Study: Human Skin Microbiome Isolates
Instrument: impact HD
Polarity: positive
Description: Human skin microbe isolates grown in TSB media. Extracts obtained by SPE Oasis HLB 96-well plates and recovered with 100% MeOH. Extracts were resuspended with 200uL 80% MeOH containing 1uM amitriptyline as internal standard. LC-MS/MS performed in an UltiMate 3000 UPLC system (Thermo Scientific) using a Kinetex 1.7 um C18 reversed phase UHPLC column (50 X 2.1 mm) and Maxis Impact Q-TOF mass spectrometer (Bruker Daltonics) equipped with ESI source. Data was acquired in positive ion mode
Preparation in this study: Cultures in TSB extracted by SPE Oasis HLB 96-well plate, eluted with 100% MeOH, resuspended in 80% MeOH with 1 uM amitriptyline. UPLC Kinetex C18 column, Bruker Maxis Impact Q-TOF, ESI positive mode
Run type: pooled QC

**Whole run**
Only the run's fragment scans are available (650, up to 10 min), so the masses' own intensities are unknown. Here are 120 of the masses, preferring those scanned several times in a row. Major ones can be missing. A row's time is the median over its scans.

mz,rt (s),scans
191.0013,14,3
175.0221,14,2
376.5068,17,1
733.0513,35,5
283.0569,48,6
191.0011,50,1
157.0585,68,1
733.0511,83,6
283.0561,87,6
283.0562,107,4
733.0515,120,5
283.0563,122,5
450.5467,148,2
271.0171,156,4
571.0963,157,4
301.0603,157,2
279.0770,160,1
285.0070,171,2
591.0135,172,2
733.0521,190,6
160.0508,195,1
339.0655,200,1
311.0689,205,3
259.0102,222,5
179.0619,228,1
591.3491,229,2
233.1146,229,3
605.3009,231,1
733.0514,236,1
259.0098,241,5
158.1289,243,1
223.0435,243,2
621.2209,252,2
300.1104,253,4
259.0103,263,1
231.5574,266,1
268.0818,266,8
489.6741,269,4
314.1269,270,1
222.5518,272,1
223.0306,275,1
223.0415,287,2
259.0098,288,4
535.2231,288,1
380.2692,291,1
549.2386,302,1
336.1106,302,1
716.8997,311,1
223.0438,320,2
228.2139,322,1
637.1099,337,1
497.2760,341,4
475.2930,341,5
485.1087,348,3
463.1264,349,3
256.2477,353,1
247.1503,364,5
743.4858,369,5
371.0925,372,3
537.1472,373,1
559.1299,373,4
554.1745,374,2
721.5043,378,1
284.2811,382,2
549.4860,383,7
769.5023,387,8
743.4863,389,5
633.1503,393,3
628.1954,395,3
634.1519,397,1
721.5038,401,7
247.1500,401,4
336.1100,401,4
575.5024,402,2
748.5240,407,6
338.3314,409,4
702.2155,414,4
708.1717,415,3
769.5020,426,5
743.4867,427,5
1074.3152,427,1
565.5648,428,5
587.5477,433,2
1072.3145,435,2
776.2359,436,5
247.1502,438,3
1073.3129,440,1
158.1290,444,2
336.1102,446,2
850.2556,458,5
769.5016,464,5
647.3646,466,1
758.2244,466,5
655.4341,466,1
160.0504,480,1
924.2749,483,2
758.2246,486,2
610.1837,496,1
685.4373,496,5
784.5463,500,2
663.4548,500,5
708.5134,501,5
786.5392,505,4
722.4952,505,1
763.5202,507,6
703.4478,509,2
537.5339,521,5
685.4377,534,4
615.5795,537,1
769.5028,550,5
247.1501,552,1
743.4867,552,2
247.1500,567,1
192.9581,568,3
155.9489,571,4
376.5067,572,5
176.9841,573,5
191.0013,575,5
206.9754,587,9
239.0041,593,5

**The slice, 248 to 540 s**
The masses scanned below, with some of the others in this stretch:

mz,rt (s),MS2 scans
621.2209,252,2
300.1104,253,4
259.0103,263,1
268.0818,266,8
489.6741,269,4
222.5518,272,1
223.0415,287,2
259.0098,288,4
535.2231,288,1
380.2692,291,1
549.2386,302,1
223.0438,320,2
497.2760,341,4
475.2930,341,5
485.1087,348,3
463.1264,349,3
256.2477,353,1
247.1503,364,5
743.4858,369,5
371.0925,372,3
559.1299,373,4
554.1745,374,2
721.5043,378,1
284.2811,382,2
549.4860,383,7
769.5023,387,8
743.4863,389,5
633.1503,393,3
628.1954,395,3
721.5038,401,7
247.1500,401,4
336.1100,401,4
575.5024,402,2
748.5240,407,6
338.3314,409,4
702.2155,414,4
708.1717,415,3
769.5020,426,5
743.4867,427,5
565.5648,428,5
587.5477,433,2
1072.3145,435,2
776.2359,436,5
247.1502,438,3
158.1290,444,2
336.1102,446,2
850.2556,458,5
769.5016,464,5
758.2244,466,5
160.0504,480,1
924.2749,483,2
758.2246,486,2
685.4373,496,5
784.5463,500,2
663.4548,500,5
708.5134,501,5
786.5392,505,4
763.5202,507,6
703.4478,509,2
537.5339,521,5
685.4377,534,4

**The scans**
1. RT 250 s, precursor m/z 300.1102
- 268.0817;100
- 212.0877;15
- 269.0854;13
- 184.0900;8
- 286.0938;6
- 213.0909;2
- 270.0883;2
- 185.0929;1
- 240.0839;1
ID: Tentative formulas, best first: C14H22NO2S2+, score 0.12.

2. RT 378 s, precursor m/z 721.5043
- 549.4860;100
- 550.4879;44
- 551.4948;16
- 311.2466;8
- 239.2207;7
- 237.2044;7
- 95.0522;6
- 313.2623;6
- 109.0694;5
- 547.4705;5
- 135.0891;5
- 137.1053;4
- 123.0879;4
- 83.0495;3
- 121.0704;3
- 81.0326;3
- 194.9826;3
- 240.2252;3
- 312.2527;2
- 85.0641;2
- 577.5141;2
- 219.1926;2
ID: Likely formula C38H73O10P ([M+H]+, ion C38H74O10P+). Likely class: Glycerophospholipids.
Annotated peaks: 549.4860 C35H65O4+ | 547.4705 C35H63O4+

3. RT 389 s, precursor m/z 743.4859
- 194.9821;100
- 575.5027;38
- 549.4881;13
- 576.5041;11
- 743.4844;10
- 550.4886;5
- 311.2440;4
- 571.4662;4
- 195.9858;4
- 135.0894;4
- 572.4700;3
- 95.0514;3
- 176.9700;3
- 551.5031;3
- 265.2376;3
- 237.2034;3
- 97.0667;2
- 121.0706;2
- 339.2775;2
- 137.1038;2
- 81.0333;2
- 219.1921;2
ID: Ion formula probably C38H73NaO10P+.
Annotated peaks: 743.4844 C38H73NaO10P+ (precursor) | 549.4881 C35H65O4+

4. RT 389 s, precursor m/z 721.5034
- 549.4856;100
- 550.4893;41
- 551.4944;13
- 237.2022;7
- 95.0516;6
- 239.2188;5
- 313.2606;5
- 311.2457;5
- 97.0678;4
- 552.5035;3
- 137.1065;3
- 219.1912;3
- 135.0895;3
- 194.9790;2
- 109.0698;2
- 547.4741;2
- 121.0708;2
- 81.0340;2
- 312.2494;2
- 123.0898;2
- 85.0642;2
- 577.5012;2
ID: Ion formula C38H74O10P+; adduct and structure open.

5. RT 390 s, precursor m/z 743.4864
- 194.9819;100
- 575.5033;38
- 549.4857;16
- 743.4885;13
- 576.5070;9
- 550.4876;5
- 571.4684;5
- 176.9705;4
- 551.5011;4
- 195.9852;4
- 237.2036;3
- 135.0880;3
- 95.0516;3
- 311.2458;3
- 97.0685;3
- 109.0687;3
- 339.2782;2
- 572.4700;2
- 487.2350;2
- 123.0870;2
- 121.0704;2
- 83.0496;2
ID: Ion formula probably C38H73NaO10P+.
Annotated peaks: 743.4885 C38H73NaO10P+ (precursor) | 575.5033 C37H67O4+ | 571.4684 C35H64NaO4+ | 549.4857 C33H66NaO4+

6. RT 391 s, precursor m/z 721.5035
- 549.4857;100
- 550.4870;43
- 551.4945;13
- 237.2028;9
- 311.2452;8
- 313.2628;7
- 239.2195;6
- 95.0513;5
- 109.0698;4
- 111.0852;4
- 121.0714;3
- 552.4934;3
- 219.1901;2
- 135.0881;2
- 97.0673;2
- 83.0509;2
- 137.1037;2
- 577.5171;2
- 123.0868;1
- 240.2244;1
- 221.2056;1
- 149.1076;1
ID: Ion formula C38H74O10P+; adduct and structure open.

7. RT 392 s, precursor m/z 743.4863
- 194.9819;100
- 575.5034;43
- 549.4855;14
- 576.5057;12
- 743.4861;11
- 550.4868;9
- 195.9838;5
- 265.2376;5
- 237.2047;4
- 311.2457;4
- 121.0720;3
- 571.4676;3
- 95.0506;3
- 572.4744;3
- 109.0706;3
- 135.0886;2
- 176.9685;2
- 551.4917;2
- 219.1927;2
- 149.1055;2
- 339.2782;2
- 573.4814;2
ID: Ion formula probably C38H73NaO10P+.
Annotated peaks: 743.4861 C38H73NaO10P+ (precursor) | 575.5034 C37H67O4+ | 549.4855 C33H66NaO4+

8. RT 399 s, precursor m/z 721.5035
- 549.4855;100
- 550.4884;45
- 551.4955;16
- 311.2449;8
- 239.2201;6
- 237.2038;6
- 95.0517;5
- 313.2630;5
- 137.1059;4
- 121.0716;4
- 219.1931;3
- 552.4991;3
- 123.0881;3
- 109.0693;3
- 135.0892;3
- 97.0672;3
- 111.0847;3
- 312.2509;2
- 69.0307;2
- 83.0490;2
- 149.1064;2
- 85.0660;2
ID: Ion formula C38H74O10P+; adduct and structure open.

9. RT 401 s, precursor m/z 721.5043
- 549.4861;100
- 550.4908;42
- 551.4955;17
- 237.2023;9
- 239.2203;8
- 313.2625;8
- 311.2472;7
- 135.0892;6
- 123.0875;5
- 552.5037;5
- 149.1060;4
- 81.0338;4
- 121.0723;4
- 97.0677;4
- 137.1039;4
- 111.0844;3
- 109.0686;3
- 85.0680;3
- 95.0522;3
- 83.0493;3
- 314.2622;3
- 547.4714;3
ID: Likely formula C38H73O10P ([M+H]+, ion C38H74O10P+). Likely class: Glycerophospholipids.
Annotated peaks: 549.4861 C35H65O4+ | 81.0338 C5H5O+

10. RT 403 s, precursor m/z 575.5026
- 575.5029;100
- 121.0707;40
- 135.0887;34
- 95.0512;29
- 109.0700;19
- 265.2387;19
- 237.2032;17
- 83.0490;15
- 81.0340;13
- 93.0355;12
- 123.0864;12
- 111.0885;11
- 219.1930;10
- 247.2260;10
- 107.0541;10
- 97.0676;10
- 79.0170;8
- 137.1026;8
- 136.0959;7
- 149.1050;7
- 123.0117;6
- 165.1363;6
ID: Small ions: 83.0490 C5H7O+, 81.0340 C5H5O+.

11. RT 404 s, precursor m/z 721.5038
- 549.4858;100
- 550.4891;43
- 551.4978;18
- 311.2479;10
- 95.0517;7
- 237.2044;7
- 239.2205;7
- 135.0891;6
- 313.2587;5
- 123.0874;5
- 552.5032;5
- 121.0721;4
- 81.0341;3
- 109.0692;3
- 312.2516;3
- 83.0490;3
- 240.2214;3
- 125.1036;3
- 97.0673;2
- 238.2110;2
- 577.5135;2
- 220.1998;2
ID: Ion formula C38H74O10P+; adduct and structure open.

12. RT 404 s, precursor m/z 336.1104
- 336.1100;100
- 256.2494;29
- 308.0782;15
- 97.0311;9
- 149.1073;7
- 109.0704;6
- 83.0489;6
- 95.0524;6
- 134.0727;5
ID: Precursor loses C2H4 to 308.0782. Small ions: 149.1073 C9H13N2+, 83.0489 C5H7O+.

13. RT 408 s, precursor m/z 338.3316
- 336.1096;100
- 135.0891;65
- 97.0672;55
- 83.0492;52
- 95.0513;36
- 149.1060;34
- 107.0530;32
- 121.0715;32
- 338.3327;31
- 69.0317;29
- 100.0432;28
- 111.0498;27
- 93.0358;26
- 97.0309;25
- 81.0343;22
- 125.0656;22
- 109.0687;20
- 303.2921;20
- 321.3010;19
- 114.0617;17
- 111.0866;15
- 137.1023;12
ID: Small ions: 83.0492 C5H7O+.

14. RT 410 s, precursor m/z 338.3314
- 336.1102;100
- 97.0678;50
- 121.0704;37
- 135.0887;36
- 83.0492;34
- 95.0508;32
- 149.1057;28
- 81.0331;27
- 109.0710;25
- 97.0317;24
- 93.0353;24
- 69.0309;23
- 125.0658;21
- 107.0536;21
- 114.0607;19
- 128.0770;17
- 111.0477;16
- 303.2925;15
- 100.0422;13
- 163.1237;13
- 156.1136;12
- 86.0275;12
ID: Precursor loses H2O + NH3 to 303.2925. Small ions: 83.0492 C5H7O+, 81.0331 C5H5O+.

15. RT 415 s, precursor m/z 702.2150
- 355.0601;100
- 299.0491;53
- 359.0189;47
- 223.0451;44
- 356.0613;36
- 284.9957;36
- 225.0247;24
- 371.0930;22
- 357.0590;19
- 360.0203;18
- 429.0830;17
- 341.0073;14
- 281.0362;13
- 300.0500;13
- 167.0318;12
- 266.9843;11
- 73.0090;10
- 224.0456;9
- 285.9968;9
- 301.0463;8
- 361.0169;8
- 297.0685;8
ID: Formula C30H34F3N3O13 ([M+H]+), rings plus double bonds: 14. No structure assigned.
Annotated peaks: 225.0247 C6H9O9+ | 223.0451 C7H11O8+ | 167.0318 C6H6F3O2+ | 73.0090 C3H2FO+

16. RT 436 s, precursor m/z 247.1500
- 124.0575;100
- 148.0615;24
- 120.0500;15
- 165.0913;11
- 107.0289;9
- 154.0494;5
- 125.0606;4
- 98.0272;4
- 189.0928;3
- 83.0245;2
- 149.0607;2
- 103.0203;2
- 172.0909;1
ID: Unknown.

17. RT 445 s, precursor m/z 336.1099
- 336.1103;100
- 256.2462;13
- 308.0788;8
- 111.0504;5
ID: Ion formula probably C17H14N5O3+. This scan alone may not settle the call.

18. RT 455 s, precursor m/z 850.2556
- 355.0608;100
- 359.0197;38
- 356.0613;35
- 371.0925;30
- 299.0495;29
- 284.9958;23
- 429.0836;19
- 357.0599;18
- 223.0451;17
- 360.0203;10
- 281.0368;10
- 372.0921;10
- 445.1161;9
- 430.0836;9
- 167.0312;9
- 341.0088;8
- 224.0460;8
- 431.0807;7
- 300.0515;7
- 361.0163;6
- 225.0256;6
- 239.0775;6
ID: Ion formula probably C42H44NO18+. Another ion of the same compound would help confirm this.
Annotated peaks: 431.0807 C17H19O13+ | 429.0836 C24H15NO7+• | 372.0921 C15H18NO10+ | 371.0925 C23H15O5+ | 357.0599 C18H13O8+ | 284.9958 C6H7NO12+• | 223.0451 C7H11O8+

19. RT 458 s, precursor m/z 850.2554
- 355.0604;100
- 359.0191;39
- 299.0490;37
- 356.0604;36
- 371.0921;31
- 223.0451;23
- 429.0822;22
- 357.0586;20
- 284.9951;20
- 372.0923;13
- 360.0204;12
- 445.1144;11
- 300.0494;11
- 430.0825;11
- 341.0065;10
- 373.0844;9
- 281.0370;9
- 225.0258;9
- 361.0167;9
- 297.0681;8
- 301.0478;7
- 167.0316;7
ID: Ion formula probably C42H44NO18+. Another ion of the same compound would help confirm this.
Annotated peaks: 445.1144 C22H21O10+ | 430.0825 C13H20NO15+ | 429.0822 C21H17O10+ | 372.0923 C15H18NO10+ | 371.0921 C23H15O5+ | 356.0604 C14H14NO10+ | 223.0451 C7H11O8+

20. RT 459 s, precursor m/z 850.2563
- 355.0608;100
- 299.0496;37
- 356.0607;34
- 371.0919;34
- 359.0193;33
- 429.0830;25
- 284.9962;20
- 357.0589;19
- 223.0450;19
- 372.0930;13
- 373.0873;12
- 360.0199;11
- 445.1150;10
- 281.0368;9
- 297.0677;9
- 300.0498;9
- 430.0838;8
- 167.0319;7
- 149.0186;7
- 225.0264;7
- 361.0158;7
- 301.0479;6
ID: Ion formula probably C42H44NO18+. Another ion of the same compound would help confirm this.
Annotated peaks: 445.1150 C25H19NO7+• | 429.0830 C21H17O10+ | 371.0919 C23H15O5+ | 356.0607 C14H14NO10+ | 300.0498 C15H10NO6+ | 284.9962 C6H7NO12+• | 223.0450 C7H11O8+

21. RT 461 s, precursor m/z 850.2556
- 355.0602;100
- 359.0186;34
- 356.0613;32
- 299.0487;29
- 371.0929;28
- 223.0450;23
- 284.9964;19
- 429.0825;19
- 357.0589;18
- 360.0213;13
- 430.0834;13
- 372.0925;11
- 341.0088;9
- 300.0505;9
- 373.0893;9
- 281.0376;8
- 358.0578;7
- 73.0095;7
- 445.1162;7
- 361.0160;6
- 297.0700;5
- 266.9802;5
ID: Ion formula probably C42H44NO18+. Another ion of the same compound would help confirm this.
Annotated peaks: 430.0834 C13H20NO15+ | 429.0825 C21H17O10+ | 372.0925 C15H18NO10+ | 284.9964 C6H7NO12+• | 223.0450 C7H11O8+

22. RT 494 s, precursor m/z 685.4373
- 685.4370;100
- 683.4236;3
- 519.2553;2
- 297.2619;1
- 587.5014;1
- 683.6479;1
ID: Ion formula C42H63NaO4P+; adduct and structure open. Another ion of the same compound would help confirm this.

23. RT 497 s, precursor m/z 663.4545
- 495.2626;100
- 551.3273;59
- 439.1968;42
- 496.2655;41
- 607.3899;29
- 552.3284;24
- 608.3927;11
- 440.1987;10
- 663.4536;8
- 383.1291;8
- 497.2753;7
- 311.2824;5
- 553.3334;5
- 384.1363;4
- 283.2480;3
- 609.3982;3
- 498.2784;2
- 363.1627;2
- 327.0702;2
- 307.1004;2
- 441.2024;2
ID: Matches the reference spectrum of Tris(2,4-di-tert-butylphenyl)phosphate. Formula C42H63O4P, ion [M+H]+, structure O=P(Oc1ccc(C(C)(C)C)cc1C(C)(C)C)(Oc1ccc(C(C)(C)C)cc1C(C)(C)C)Oc1ccc(C(C)(C)C)cc1C(C)(C)C. No standard was run, so an isomer is possible. Belongs to Organic phosphoric acids and derivatives.
Annotated peaks: 663.4536 C42H64O4P+ (precursor) | 607.3899 C38H56O4P+ loss of C4H8 | 551.3273 C34H48O4P+

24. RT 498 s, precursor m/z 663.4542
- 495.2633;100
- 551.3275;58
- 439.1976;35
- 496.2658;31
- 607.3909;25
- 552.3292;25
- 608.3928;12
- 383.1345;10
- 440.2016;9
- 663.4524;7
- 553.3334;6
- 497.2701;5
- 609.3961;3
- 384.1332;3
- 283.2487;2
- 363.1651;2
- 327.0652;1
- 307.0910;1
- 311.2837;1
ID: Level 2: Tris(2,4-di-tert-butylphenyl)phosphate | C42H63O4P | [M+H]+ | CC(C)(C)c1ccc(OP(=O)(Oc2ccc(C(C)(C)C)cc2C(C)(C)C)Oc2ccc(C(C)(C)C)cc2C(C)(C)C)c(C(C)(C)C)c1. (Organic phosphoric acids and derivatives).
Annotated peaks: 663.4524 C42H64O4P+ (precursor) | 607.3909 C38H56O4P+ loss of C4H8 | 551.3275 C34H48O4P+

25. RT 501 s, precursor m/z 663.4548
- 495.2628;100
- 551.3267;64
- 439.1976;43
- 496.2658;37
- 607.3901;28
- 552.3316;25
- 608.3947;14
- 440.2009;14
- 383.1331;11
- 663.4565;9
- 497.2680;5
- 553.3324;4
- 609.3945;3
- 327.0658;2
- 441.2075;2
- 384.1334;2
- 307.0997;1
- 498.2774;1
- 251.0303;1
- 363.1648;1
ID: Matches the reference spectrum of Tris(2,4-di-tert-butylphenyl)phosphate. Formula C42H63O4P, ion [M+H]+, structure CC(C)(C)c1ccc(OP(=O)(Oc2ccc(C(C)(C)C)cc2C(C)(C)C)Oc2ccc(C(C)(C)C)cc2C(C)(C)C)c(C(C)(C)C)c1. Belongs to Organic phosphoric acids and derivatives.
Annotated peaks: 663.4565 C42H64O4P+ (precursor) | 607.3901 C38H56O4P+ loss of C4H8 | 551.3267 C34H48O4P+

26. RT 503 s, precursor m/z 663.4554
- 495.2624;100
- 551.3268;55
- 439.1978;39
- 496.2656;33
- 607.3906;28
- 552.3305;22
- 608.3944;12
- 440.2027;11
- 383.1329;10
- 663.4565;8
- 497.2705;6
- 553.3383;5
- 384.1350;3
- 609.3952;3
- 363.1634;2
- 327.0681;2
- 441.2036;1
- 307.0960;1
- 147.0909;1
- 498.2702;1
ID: Ion formula C42H64O4P+; adduct and structure open. This scan alone may not settle the call.

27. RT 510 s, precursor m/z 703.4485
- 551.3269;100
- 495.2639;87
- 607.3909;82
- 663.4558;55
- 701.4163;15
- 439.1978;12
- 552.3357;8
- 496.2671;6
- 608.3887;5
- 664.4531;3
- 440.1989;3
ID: Ion formula probably C42H65NaO5P+.
Annotated peaks: 663.4558 C42H64O4P+ loss of HNaO | 607.3909 C38H56O4P+ loss of C4H9NaO | 495.2639 C28H41NaO4P+

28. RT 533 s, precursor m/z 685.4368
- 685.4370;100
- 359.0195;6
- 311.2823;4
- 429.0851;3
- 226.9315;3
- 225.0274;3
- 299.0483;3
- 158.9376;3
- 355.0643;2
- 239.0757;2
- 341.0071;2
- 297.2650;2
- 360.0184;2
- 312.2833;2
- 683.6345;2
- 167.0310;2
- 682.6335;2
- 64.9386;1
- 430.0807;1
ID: Ion formula C42H63NaO4P+; adduct and structure open. Another ion of the same compound would help confirm this.

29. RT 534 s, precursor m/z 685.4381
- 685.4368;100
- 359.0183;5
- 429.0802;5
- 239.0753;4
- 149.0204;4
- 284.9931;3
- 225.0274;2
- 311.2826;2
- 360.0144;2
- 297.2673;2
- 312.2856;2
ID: Ion formula C42H63NaO4P+; adduct and structure open. Another ion of the same compound would help confirm this.

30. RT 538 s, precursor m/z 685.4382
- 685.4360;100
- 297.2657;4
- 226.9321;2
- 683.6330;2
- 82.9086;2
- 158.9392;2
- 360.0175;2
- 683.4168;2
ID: Ion formula probably C42H63NaO4P+. Another ion of the same compound would help confirm this.

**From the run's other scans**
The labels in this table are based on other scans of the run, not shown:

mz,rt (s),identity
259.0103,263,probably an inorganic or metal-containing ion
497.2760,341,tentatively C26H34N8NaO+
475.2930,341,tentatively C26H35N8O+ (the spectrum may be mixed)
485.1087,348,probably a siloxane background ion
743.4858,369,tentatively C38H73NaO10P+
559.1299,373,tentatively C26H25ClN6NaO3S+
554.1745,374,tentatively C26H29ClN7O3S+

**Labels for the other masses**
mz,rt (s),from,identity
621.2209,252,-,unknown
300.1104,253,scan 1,unknown
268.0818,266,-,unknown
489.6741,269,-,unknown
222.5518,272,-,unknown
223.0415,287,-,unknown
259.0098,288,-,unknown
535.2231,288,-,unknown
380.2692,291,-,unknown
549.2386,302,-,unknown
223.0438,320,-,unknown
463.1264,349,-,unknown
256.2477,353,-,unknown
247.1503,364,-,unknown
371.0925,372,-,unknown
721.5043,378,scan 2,probably C38H73O10P [M+H]+
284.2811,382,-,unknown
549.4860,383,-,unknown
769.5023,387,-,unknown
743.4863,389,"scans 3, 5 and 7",tentatively C38H73NaO10P+
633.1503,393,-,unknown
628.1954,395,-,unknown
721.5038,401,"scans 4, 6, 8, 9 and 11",probably C38H73O10P [M+H]+
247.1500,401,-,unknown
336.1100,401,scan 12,unknown
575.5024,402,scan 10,unknown
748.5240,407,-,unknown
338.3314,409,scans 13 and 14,unknown
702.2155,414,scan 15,probably C30H34F3N3O13 [M+H]+
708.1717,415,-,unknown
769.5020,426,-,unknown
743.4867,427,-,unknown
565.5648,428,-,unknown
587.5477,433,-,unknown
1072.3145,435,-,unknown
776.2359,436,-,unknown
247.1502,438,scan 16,unknown
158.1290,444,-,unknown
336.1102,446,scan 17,tentatively C17H14N5O3+
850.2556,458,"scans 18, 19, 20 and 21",tentatively C42H44NO18+
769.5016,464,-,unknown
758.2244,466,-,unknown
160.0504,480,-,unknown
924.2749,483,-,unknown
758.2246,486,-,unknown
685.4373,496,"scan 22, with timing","probably [M+Na]+ of the molecule that gives 663.4548 (putatively Tris(2,4-di-tert-butylphenyl)phosphate), usually a lab contaminant"
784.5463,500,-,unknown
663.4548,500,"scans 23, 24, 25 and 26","putatively Tris(2,4-di-tert-butylphenyl)phosphate, C42H63O4P [M+H]+, usually a lab contaminant"
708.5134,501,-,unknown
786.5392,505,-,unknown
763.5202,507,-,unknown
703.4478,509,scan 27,tentatively C42H65NaO5P+
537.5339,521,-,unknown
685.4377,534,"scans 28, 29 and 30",probably C42H63NaO4P+

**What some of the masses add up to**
- At 500 s, 2 masses probably come from one molecule, putatively Tris(2,4-di-tert-butylphenyl)phosphate (C42H63O4P), usually a lab contaminant: 663.4548 [M+H]+ and 685.4373 [M+Na]+.